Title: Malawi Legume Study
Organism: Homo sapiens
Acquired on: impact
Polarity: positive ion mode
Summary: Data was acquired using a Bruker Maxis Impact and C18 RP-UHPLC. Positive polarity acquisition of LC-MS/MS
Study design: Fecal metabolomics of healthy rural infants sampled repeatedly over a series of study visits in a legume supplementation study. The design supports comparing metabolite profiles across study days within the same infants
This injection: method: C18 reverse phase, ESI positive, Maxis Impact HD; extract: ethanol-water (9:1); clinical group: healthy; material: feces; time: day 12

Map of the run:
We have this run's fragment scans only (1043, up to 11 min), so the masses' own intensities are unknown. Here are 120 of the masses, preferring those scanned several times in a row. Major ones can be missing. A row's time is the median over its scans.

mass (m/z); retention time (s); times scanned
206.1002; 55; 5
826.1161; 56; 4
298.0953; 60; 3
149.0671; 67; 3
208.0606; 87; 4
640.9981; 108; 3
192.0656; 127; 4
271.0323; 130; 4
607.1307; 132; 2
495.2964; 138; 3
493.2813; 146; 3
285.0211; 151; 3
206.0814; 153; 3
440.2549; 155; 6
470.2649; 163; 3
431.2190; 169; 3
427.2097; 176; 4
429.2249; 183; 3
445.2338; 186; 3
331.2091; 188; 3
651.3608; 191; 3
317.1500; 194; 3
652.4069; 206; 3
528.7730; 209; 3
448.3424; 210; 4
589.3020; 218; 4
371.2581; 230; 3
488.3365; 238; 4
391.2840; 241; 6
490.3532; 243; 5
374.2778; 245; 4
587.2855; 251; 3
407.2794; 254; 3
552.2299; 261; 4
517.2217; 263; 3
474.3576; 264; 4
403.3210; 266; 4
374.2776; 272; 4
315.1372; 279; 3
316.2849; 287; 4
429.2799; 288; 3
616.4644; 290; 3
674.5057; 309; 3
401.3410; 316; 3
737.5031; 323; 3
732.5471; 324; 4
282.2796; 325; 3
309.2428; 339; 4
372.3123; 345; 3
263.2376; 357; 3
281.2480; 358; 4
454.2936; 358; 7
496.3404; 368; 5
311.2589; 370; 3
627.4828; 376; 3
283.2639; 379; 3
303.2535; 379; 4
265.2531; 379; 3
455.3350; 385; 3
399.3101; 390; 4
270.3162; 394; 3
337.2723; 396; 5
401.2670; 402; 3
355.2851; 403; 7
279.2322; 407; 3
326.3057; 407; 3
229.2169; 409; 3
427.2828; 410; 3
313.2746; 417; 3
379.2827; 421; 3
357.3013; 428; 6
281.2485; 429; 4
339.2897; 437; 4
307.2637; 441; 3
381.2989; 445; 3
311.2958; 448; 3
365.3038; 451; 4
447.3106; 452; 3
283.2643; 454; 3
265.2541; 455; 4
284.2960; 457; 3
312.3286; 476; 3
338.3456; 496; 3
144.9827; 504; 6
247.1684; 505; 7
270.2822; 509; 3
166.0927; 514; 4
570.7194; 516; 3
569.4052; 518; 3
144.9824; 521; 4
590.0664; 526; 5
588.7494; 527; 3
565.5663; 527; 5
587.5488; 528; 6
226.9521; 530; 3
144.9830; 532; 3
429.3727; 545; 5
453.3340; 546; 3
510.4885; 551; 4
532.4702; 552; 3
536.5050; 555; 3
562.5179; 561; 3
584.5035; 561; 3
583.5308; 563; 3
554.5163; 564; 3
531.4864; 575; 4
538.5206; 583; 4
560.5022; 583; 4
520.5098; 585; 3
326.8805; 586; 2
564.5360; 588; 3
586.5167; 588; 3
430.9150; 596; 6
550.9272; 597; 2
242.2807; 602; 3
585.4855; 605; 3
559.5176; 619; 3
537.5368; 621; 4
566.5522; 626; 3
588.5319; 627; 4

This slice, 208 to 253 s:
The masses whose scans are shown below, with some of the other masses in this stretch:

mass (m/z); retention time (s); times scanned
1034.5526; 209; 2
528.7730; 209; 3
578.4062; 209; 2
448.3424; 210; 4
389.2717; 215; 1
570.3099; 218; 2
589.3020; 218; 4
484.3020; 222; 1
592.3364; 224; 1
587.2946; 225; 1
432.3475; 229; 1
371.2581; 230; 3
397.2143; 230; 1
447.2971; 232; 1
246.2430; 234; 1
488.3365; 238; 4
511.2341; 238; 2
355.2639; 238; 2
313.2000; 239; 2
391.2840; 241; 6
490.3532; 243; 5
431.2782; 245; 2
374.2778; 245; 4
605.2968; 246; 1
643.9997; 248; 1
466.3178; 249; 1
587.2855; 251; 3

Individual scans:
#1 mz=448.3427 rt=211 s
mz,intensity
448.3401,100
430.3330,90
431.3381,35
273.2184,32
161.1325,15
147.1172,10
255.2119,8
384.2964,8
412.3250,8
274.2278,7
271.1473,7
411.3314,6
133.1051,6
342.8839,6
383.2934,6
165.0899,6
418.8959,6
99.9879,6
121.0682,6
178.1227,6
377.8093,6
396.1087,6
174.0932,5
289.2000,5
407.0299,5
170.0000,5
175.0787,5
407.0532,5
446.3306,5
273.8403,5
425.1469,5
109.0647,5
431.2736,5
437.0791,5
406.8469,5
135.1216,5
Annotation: Ion formula C27H46NO4+; adduct and structure open.
Assigned peaks: 109.0647 = C7H9O+; 147.1172 = C11H15+; 161.1325 = C12H17+; 178.1227 = C11H16NO+; 255.2119 = C19H27+; 383.2934 = C26H39O2+; 430.3330 = C27H44NO3+ (loss of H2O); 448.3401 = precursor

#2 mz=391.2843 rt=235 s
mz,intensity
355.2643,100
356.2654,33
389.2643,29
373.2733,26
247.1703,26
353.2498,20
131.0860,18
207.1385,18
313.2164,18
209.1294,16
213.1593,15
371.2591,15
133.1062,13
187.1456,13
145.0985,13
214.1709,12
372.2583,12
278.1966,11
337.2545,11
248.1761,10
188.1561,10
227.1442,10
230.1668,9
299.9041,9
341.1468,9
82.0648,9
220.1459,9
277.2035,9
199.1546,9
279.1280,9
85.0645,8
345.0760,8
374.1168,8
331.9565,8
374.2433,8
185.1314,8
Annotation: Ion formula C24H39O4+; adduct and structure open.
Possible structures for C24H38O4 [M+H]+ (probability): 0.07 3a,7k-chenodeoxy-cholic-acid, CC(CCC(=O)O)C1CCC2C3C(=O)CC4CC(O)CCC4(C)C3CCC12C; 0.03 12alpha-hydroxy-3-oxo-5beta-cholan-24-oate, CC(CCC(=O)O)C1CCC2C3CCC4CC(=O)CCC4(C)C3CC(O)C12C; 0.90 none of these
Assigned peaks: 85.0645 = C5H9O+; 131.0860 = C10H11+; 185.1314 = C14H17+; 207.1385 = C13H19O2+; 214.1709 = C16H22+•; 247.1703 = C16H23O2+; 313.2164 = C21H29O2+; 337.2545 = C24H33O+ (loss of 3 H2O); 355.2643 = C24H35O2+ (loss of 2 H2O); 373.2733 = C24H37O3+ (loss of H2O)

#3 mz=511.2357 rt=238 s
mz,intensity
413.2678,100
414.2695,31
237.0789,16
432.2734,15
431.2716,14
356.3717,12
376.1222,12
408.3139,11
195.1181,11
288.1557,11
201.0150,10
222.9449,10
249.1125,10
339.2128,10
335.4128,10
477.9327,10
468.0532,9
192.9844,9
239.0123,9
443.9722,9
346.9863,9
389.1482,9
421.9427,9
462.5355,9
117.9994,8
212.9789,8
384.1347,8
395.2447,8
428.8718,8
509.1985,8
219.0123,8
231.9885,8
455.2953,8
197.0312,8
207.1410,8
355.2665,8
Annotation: C24H40NaO8S+; most likely C24H40O8S as [M+Na]+. No structure assigned.
Assigned peaks: 195.1181 = C10H20NaS+; 207.1410 = C10H23O2S+; 237.0789 = C9H17O5S+; 249.1125 = C14H17O4+; 355.2665 = C21H39O2S+; 413.2678 = C24H38NaO4+ (loss of H2O4S)

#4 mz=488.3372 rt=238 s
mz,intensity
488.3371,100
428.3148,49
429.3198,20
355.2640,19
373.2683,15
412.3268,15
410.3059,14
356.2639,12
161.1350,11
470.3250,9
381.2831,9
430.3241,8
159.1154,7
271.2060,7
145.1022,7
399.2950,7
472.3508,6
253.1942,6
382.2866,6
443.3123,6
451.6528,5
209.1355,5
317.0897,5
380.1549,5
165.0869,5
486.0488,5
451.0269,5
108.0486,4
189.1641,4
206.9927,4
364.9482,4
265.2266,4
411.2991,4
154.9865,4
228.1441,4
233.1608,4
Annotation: Ion formula C29H46NO5+; adduct and structure open.

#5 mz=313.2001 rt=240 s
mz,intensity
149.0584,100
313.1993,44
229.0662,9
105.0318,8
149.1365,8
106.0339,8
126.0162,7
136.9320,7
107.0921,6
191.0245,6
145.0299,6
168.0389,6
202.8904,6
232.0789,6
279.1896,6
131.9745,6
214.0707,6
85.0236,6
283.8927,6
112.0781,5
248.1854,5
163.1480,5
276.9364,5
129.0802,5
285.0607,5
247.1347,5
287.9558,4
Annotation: Best ion formula, uncertain: C17H29O5+. A better scan would help confirm this.

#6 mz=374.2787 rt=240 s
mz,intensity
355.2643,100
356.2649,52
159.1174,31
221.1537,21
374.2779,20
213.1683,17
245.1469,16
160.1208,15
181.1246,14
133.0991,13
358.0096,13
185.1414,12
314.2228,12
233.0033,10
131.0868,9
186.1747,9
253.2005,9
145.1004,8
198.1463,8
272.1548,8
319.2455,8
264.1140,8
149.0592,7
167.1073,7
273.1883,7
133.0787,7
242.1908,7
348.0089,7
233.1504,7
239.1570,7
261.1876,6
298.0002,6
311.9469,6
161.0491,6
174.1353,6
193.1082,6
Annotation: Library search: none. Formula: undetermined. Fragments with one fitting formula: 167.1073 C10H15O2+, 159.1174 C12H15+, 145.1004 C11H13+.

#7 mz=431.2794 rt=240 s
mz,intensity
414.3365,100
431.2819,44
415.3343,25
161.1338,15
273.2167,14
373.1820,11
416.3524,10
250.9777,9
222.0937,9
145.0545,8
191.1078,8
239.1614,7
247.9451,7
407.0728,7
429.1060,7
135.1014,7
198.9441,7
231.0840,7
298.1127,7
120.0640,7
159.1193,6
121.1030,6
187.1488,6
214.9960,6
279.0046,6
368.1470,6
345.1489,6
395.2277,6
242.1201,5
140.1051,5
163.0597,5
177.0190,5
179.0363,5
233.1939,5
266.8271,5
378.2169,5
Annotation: Best ion formula, uncertain: C24H40NaO5+. A better scan would help confirm this. Much of the strong signal is not assigned to this ion.

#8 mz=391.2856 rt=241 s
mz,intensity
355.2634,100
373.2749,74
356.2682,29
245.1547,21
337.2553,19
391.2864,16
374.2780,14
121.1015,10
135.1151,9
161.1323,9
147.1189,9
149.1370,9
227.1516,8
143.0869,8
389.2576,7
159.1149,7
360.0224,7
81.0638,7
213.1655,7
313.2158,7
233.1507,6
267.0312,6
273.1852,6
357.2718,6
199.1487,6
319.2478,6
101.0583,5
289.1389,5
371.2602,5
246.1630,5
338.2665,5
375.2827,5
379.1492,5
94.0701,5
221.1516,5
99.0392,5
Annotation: Ion formula C24H39O4+; adduct and structure open.
Possible structures (probability): 0.06 3a,7k-chenodeoxy-cholic-acid, CC(CCC(=O)O)C1CCC2C3C(=O)CC4CC(O)CCC4(C)C3CCC12C as [M+H]+; 0.04 Muricholic acid, CC(CCC(=O)O)C1CCC2C3C(O)C(O)C4CC(O)CCC4(C)C3CCC12C as [M+H-H2O]+; 0.90 none of these
Assigned peaks: 121.1015 = C9H13+; 161.1323 = C12H17+; 199.1487 = C15H19+; 245.1547 = C16H21O2+; 273.1852 = C18H25O2+; 313.2158 = C21H29O2+; 355.2634 = C24H35O2+ (loss of 2 H2O); 373.2749 = C24H37O3+ (loss of H2O); 391.2864 = precursor

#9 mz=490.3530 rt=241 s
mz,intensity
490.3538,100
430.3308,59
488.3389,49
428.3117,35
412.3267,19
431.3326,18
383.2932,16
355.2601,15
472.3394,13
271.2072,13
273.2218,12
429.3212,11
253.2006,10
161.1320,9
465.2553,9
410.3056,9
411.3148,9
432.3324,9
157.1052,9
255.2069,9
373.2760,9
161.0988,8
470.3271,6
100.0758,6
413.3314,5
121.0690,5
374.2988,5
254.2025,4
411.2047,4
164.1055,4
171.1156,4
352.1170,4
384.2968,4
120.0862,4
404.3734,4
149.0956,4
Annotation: C29H48NO5+; most likely C29H47NO5 as [M+H]+. No structure assigned.

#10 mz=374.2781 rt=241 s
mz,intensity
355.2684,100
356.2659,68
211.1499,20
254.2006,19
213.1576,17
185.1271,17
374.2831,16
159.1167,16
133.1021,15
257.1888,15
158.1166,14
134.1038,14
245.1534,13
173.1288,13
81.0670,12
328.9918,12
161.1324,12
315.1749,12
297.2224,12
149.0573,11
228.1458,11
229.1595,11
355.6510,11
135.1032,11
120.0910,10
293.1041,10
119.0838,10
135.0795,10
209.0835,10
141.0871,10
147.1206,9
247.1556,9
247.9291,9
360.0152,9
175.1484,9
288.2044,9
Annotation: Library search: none. Formula: undetermined. Mass differences fit H2O to 356.2659. Fragments with one fitting formula: 161.1324 C12H17+, 159.1167 C12H15+, 133.1021 C10H13+.

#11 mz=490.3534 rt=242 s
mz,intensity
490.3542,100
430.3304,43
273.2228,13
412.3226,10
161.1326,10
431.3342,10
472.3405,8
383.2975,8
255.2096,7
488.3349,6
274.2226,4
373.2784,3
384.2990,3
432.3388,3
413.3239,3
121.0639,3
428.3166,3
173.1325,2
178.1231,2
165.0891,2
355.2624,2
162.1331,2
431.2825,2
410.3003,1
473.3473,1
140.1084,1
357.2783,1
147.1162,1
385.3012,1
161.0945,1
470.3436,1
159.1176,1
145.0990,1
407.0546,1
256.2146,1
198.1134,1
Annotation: C29H48NO5+; most likely C29H47NO5 as [M+H]+. No structure assigned. Class: Steroids and steroid derivatives.
Possible structures for C29H47NO5 [M+H]+ (probability): 0.15 CC(=O)OC1CC(CO)CNC12OC1CC3C4CCC5CC(O)CCC5(C)C4CCC3(C)C1C2C (in silico); 0.03 CC(=O)OC1CCC2(C)C(CCC3C2CCC2(C)C3CC3OC4(NCC(CO)CC4O)C(C)C32)C1 (in silico); 0.82 none of these
Assigned peaks: 121.0639 = C8H9O+; 161.1326 = C12H17+; 173.1325 = C13H17+; 178.1231 = C11H16NO+; 255.2096 = C19H27+; 273.2228 = C19H29O+; 355.2624 = C24H35O2+; 412.3226 = C27H42NO2+ (loss of C2H6O3); 428.3166 = C27H42NO3+ (loss of C2H6O2); 430.3304 = C27H44NO3+ (loss of C2H4O2); 472.3405 = C29H46NO4+ (loss of H2O); 490.3542 = precursor

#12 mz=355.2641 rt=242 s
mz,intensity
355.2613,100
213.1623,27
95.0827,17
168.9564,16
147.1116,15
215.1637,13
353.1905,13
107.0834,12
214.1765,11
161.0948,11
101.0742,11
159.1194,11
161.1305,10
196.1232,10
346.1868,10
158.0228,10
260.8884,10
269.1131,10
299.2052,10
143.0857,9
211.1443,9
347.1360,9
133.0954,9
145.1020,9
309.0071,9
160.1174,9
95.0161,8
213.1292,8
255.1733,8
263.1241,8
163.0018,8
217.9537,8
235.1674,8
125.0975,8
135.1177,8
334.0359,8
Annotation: Best ion formula, uncertain: C24H35O2+.

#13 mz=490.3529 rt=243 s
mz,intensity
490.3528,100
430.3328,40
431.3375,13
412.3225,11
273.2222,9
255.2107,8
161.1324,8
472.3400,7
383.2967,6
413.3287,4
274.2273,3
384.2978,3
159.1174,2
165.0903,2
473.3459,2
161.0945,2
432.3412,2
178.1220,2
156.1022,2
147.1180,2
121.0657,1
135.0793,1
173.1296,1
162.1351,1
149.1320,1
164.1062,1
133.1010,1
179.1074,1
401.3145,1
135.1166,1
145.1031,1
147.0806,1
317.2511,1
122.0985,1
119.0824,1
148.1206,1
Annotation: C29H48NO5+; most likely C29H47NO5 as [M+H]+. No structure assigned. Class: Steroids and steroid derivatives.
Possible structures for C29H47NO5 [M+H]+ (probability): 0.15 CC(=O)OC1CC(CO)CNC12OC1CC3C4CCC5CC(O)CCC5(C)C4CCC3(C)C1C2C (in silico); 0.03 CC(=O)OC1CCC2(C)C(CCC3C2CCC2(C)C3CC3OC4(NCC(CO)CC4O)C(C)C32)C1 (in silico); 0.82 none of these
Assigned peaks: 156.1022 = C8H14NO2+; 159.1174 = C12H15+; 161.1324 = C12H17+; 165.0903 = C10H13O2+; 178.1220 = C11H16NO+; 255.2107 = C19H27+; 273.2222 = C19H29O+; 412.3225 = C27H42NO2+ (loss of C2H6O3); 430.3328 = C27H44NO3+ (loss of C2H4O2); 472.3400 = C29H46NO4+ (loss of H2O); 490.3528 = precursor

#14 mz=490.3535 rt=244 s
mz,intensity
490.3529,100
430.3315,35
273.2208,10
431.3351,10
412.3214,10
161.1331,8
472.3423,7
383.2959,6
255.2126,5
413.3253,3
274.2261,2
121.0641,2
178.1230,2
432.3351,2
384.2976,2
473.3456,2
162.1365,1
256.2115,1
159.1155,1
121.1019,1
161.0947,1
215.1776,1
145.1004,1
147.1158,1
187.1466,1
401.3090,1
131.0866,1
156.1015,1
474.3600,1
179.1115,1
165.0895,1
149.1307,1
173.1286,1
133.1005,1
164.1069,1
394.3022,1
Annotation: C29H48NO5+; most likely C29H47NO5 as [M+H]+. No structure assigned.
Possible structures for C29H47NO5 [M+H]+ (probability): 0.15 CC(=O)OC1CC(CO)CNC12OC1CC3C4CCC5CC(O)CCC5(C)C4CCC3(C)C1C2C (in silico); 0.03 CC(=O)OC1CCC2(C)C(CCC3C2CCC2(C)C3CC3OC4(NCC(CO)CC4O)C(C)C32)C1 (in silico); 0.82 none of these
Assigned peaks: 121.0641 = C8H9O+; 161.1331 = C12H17+; 178.1230 = C11H16NO+; 273.2208 = C19H29O+; 383.2959 = C26H39O2+; 412.3214 = C27H42NO2+ (loss of C2H6O3); 430.3315 = C27H44NO3+ (loss of C2H4O2); 472.3423 = C29H46NO4+ (loss of H2O); 490.3529 = precursor

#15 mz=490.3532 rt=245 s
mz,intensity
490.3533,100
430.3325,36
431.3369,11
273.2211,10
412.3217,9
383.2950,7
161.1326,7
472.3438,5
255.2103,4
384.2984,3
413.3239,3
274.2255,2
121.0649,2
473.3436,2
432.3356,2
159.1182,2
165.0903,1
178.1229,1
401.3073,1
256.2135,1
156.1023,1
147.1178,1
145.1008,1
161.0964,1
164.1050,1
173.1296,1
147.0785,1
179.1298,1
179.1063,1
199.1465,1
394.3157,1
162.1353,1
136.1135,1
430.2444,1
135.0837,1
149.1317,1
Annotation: Ion formula C29H48NO5+; adduct and structure open.
Assigned peaks: 121.0649 = C8H9O+; 161.1326 = C12H17+; 165.0903 = C10H13O2+; 178.1229 = C11H16NO+; 255.2103 = C19H27+; 273.2211 = C19H29O+; 383.2950 = C26H39O2+; 412.3217 = C27H42NO2+ (loss of C2H6O3); 430.3325 = C27H44NO3+ (loss of C2H4O2); 472.3438 = C29H46NO4+ (loss of H2O); 490.3533 = precursor

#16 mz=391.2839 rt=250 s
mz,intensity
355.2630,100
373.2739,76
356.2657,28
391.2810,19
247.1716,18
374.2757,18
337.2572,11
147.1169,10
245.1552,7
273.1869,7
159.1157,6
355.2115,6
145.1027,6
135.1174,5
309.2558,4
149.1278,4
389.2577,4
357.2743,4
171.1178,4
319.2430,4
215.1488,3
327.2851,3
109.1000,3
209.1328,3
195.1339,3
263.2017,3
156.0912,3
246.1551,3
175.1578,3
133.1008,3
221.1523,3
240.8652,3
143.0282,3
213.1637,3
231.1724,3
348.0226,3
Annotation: Ion formula C24H39O4+; adduct and structure open. A better scan would help confirm this.
Possible structures for C24H38O4 [M+H]+ (probability): 0.07 3a,7k-chenodeoxy-cholic-acid, CC(CCC(=O)O)C1CCC2C3C(=O)CC4CC(O)CCC4(C)C3CCC12C; 0.06 3beta-Hydroxy-11-oxo-5beta-cholan-24-oic Acid, CC(CCC(=O)O)C1CCC2C3CCC4CC(O)CCC4(C)C3C(=O)CC12C; 0.04 7alpha-hydroxy-3-oxo-5beta-cholan-24-oate, CC(CCC(=O)O)C1CCC2C3C(O)CC4CC(=O)CCC4(C)C3CCC12C; 0.03 12alpha-hydroxy-3-oxo-5beta-cholan-24-oate, CC(CCC(=O)O)C1CCC2C3CCC4CC(=O)CCC4(C)C3CC(O)C12C; 0.80 none of these
Assigned peaks: 135.1174 = C10H15+; 147.1169 = C11H15+; 309.2558 = C23H33+; 355.2630 = C24H35O2+ (loss of 2 H2O); 373.2739 = C24H37O3+ (loss of H2O); 391.2810 = precursor

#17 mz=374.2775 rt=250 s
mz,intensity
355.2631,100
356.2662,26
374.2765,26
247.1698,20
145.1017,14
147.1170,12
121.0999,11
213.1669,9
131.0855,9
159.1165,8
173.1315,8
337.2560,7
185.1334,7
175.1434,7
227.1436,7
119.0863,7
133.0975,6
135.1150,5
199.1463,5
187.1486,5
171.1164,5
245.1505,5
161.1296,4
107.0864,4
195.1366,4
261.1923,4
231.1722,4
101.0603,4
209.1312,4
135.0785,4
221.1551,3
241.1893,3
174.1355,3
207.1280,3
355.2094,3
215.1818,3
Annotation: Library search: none. Formula: undetermined. Fragments with one fitting formula: 159.1165 C12H15+, 147.1170 C11H15+, 145.1017 C11H13+, 131.0855 C10H11+, 119.0863 C9H11+.

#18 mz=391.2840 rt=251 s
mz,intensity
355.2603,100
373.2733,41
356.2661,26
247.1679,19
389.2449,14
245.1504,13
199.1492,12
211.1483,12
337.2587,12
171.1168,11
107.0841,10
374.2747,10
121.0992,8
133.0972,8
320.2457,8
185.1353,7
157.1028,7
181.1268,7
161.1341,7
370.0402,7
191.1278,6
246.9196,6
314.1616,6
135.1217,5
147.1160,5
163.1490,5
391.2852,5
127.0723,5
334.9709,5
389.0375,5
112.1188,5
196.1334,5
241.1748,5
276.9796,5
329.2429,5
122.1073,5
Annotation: Ion formula C24H39O4+; adduct and structure open.

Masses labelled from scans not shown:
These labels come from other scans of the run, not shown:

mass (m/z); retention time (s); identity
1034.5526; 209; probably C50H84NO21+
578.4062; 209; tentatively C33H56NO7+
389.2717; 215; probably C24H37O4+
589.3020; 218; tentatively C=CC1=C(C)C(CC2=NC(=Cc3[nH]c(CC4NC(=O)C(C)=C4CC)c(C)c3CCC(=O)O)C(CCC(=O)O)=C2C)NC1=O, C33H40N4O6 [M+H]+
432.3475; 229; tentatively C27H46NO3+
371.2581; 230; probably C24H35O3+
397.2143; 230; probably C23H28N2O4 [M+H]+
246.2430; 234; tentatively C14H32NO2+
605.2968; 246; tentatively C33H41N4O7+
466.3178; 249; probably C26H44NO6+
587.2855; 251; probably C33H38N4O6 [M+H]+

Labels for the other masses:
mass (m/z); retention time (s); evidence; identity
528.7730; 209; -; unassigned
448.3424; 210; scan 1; C27H46NO4+
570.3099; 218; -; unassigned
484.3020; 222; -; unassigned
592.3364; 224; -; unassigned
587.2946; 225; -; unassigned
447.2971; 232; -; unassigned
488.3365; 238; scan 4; probably C29H46NO5+
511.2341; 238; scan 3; probably C24H40O8S [M+Na]+
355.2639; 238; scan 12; tentatively C24H35O2+
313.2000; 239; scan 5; tentatively C17H29O5+
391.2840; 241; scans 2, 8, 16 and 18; C24H39O4+
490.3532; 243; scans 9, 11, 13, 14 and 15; probably C29H47NO5 [M+H]+
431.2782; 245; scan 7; tentatively C24H40NaO5+ (the spectrum may be mixed)
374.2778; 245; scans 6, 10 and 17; unassigned
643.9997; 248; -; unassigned